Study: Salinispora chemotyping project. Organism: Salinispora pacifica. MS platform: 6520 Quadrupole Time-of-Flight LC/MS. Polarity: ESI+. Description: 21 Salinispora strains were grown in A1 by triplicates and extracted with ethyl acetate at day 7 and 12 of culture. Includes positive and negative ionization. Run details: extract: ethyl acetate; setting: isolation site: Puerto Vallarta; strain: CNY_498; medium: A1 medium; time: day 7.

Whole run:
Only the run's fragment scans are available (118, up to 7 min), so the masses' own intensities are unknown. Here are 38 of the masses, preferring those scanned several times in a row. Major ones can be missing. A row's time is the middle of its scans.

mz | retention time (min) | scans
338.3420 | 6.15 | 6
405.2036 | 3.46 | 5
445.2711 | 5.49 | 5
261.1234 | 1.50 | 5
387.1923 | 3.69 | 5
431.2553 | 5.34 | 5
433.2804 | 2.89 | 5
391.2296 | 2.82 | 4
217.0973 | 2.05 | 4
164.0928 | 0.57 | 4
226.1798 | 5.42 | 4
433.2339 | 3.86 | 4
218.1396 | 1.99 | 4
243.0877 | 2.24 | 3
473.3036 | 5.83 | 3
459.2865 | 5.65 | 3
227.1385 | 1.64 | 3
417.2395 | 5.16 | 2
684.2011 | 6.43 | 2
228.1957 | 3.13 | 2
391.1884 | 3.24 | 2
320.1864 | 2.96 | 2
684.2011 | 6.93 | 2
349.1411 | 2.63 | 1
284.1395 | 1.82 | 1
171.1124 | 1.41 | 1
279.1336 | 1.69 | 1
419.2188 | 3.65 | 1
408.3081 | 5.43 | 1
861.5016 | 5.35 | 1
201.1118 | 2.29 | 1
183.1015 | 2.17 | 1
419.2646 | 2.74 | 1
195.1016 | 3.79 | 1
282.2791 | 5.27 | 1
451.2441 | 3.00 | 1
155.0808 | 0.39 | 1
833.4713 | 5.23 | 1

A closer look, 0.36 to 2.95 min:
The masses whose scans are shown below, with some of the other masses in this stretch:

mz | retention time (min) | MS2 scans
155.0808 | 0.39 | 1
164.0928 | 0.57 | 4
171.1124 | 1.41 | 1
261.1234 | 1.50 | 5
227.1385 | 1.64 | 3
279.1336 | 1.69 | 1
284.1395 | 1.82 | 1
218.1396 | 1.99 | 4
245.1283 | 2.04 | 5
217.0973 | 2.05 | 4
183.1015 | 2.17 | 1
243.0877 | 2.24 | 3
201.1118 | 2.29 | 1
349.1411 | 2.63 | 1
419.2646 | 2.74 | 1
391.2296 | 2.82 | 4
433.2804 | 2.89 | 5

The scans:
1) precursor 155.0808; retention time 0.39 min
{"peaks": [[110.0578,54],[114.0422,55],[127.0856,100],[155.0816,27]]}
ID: Tentatively Cyclo-prolylglycine, O=C1NCC(=O)N2CCCC12 or a related isomer (C7H10N2O2, [M+H]+). Confidence 0.50.
Fragment ions:
127.0856 C6H11N2O+ loss of CO
155.0816 C7H11N2O2+ precursor
Chance of each structure for C7H10N2O2 [M+H]+:
Cyclo-prolylglycine, O=C1NCC(=O)N2CCCC12 (34%)
3-prop-2-enylpiperazine-2,5-dione, C=CCC1NC(=O)CNC1=O (14%)
none of these (52%)

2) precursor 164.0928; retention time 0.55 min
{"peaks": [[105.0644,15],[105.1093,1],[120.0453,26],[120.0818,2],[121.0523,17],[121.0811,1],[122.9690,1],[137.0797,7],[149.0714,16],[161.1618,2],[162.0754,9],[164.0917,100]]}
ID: Composition C7H10N5+; not identified further.

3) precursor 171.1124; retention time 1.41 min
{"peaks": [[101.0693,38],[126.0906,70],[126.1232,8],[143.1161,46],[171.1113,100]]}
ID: Composition C8H15N2O2+; not identified further. A better scan would help confirm this.

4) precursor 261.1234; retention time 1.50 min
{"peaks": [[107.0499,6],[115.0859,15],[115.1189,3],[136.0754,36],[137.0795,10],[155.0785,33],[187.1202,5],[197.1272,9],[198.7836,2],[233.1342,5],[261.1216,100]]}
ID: Tentatively cyclo(tyrosyl-prolyl), O=C1NC(Cc2ccc(O)cc2)C(=O)N2CCCC12 or a related isomer (C14H16N2O3, [M+H]+).

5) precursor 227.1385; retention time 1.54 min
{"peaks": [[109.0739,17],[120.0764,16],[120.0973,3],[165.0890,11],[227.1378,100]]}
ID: Tentative composition C11H19N2O3+. A better scan would help confirm this.

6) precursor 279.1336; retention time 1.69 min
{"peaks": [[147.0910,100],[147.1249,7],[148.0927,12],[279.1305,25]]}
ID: Likely alpha-ribazole, Cc1cc2ncn(C3OC(CO)C(O)C3O)c2cc1C (C14H18N2O4, [M+H]+). Confidence 0.80.
Fragment ions:
147.0910 C9H11N2+ loss of C5H8O4
279.1305 C14H19N2O4+ precursor
Chance of each structure for C14H18N2O4 [M+H]+:
alpha-ribazole, Cc1cc2ncn(C3OC(CO)C(O)C3O)c2cc1C (80%)
none of these (20%)

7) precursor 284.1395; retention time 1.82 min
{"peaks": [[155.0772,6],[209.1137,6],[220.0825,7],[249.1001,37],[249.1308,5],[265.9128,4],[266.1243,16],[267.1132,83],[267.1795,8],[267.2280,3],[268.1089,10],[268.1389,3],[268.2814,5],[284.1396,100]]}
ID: Ion C16H18N3O2+, likely [M+H]+ of C16H17N3O2; structure open. A better scan would help confirm this. Confidence 0.84.
Fragment ions:
249.1001 C16H13N2O+ loss of H2O + NH3
267.1132 C16H15N2O2+ loss of NH3
268.1089 C15H14N3O2+ loss of CH4
284.1396 C16H18N3O2+ precursor

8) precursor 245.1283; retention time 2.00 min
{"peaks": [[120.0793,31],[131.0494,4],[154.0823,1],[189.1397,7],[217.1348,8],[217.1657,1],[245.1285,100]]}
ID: Composition C14H17N2O2+; not identified further. A better scan would help confirm this.

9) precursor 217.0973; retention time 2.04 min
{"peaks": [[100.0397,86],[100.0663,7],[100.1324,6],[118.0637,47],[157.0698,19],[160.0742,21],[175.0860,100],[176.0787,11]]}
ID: Ion C12H13N2O2+, likely [M+H]+ of C12H12N2O2; structure open. A better scan would help confirm this. Confidence 0.92.
Fragment ions:
100.0397 C4H6NO2+ loss of C8H7N
118.0637 C8H8N+ loss of C4H5NO2
160.0742 C10H10NO+ loss of C2H3NO
175.0860 C10H11N2O+ loss of C2H2O
Chance of each structure for C12H12N2O2 [M+H]+:
N-Acetyl-beta-oxotryptamine, CC(=O)NCC(=O)c1c[nH]c2ccccc12 (46%)
C#Cc1ccccc1NC(=O)CNC(C)=O (in silico) (4%)
none of these (50%)

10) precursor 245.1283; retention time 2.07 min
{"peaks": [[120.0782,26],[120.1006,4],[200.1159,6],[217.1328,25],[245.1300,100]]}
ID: Tentative composition C14H17N2O2+.

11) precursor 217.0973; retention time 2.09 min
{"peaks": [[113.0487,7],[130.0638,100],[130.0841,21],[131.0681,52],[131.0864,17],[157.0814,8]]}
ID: Ion C12H13N2O2+, likely [M+H]+ of C12H12N2O2; structure open. Confidence 0.78.
Fragment ions:
130.0638 C9H8N+ loss of C3H5NO2
131.0864 C10H11+ loss of C2H2N2O2

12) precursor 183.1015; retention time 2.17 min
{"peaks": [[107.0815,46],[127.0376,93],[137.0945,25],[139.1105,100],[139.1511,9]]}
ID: Ion C10H15O3+, likely [M+H]+ of C10H14O3; structure open. Confidence 0.89.
Fragment ions:
127.0376 C6H7O3+ loss of C4H8
139.1105 C9H15O+ loss of CO2
Chance of each structure for C10H14O3 [M+H]+:
5-(Tert-butyl)-2-methyl-3-furoic acid, Cc1oc(C(C)(C)C)cc1C(=O)O (12%)
5-butyl-2-methylfuran-3-carboxylic acid, CCCCc1cc(C(=O)O)c(C)o1 (5%)
none of these (83%)

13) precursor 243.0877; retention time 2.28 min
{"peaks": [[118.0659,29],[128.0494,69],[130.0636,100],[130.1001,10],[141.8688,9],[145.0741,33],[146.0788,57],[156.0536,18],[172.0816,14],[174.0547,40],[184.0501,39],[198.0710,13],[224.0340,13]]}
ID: Composition C12H11N4O2+; not identified further. A better scan would help confirm this.

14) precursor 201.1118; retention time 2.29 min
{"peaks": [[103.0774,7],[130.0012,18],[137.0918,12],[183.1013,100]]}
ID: Tentative composition C10H17O4+. A better scan would help confirm this. Confidence 0.89.
Fragment ions:
183.1013 C10H15O3+ loss of H2O

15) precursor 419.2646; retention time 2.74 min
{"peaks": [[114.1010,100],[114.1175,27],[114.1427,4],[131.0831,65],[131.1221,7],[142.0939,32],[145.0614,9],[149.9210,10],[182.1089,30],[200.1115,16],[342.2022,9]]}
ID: Composition C22H35N4O4+; not identified further. A better scan would help confirm this.

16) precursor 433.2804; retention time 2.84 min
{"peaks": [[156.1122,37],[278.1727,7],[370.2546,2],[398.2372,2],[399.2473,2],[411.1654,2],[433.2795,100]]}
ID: Tentative composition C23H37N4O4+. Confidence 0.66.
Fragment ions:
156.1122 C7H14N3O+
433.2795 C23H37N4O4+ precursor

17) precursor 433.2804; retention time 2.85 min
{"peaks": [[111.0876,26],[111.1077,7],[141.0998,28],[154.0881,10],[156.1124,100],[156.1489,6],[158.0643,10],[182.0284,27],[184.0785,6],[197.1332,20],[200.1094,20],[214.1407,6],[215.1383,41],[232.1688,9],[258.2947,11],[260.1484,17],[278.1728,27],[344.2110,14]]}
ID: Tentative composition C23H37N4O4+. A better scan would help confirm this. Confidence 0.70.
Fragment ions:
156.1124 C7H14N3O+
156.1489 C8H18N3+
197.1332 C15H17+
215.1383 C10H19N2O3+
232.1688 C15H22NO+
344.2110 C23H26N3+

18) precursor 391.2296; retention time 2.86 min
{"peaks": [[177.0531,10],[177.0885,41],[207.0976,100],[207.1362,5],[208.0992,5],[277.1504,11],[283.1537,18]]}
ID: Likely Hexa(methoxymethyl)melamine, COCN(COC)c1nc(N(COC)COC)nc(N(COC)COC)n1 (C15H30N6O6, [M+H]+). Confidence 0.90.
Fragment ions:
177.0885 C7H9N6+
277.1504 C10H21N4O5+ loss of C5H10N2O
283.1537 C13H21N3O4+•
Chance of each structure for C15H30N6O6 [M+H]+:
Hexa(methoxymethyl)melamine, COCN(COC)c1nc(N(COC)COC)nc(N(COC)COC)n1 (90%)
none of these (10%)

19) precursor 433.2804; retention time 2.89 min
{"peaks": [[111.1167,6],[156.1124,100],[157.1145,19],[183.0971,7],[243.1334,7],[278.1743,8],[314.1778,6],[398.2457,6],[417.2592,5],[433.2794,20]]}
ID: Tentative composition C23H37N4O4+. Confidence 0.66.
Fragment ions:
111.1167 C8H15+
156.1124 C7H14N3O+
243.1334 C11H19N2O4+ loss of C12H18N2
278.1743 C16H24NO3+ loss of C7H13N3O
398.2457 C23H32N3O3+ loss of H2O + NH3
433.2794 C23H37N4O4+ precursor

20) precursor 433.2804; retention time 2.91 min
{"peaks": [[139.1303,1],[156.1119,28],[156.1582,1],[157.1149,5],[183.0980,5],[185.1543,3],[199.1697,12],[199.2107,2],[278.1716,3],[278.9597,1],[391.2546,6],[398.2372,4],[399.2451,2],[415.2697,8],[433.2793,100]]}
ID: Tentative composition C23H37N4O4+. A better scan would help confirm this. Confidence 0.62.
Fragment ions:
156.1119 C7H14N3O+
185.1543 C11H21O2+
199.1697 C12H23O2+
278.1716 C14H22N4O2+•
415.2697 C23H35N4O3+ loss of H2O
433.2793 C23H37N4O4+ precursor

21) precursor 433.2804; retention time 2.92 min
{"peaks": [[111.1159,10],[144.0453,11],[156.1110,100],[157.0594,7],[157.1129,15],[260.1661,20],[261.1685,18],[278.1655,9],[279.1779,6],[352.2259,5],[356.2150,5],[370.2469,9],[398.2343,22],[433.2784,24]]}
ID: Tentative composition C23H37N4O4+. A better scan would help confirm this. Much of the strong signal is not assigned to this ion.

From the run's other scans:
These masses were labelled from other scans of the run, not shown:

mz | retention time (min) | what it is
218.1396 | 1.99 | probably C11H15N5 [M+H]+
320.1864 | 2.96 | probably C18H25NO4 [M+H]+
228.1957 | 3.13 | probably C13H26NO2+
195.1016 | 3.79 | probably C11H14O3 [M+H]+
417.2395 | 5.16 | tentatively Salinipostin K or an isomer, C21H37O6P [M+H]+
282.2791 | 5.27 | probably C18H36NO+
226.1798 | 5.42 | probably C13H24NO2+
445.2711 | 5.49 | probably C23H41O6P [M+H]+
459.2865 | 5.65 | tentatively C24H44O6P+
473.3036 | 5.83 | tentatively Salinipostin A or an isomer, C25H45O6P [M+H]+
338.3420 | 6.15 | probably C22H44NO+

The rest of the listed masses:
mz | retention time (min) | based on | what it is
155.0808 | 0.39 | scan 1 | tentatively Cyclo-prolylglycine or an isomer, C7H10N2O2 [M+H]+
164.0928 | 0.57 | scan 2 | probably C7H10N5+
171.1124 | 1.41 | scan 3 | probably C8H15N2O2+
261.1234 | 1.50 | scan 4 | tentatively cyclo(tyrosyl-prolyl) or an isomer, C14H16N2O3 [M+H]+
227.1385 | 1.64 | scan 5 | tentatively C11H19N2O3+
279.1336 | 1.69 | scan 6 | likely alpha-ribazole, C14H18N2O4 [M+H]+
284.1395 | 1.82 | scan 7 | probably C16H17N3O2 [M+H]+
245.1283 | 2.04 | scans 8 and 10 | probably C14H17N2O2+
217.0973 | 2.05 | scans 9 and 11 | probably C12H12N2O2 [M+H]+
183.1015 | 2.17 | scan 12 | probably C10H14O3 [M+H]+
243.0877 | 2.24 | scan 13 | probably C12H11N4O2+
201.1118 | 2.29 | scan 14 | tentatively C10H17O4+
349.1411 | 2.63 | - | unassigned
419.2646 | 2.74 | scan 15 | probably C22H35N4O4+
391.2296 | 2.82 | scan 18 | likely Hexa(methoxymethyl)melamine, C15H30N6O6 [M+H]+, usually a lab contaminant
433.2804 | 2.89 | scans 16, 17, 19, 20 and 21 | tentatively C23H37N4O4+
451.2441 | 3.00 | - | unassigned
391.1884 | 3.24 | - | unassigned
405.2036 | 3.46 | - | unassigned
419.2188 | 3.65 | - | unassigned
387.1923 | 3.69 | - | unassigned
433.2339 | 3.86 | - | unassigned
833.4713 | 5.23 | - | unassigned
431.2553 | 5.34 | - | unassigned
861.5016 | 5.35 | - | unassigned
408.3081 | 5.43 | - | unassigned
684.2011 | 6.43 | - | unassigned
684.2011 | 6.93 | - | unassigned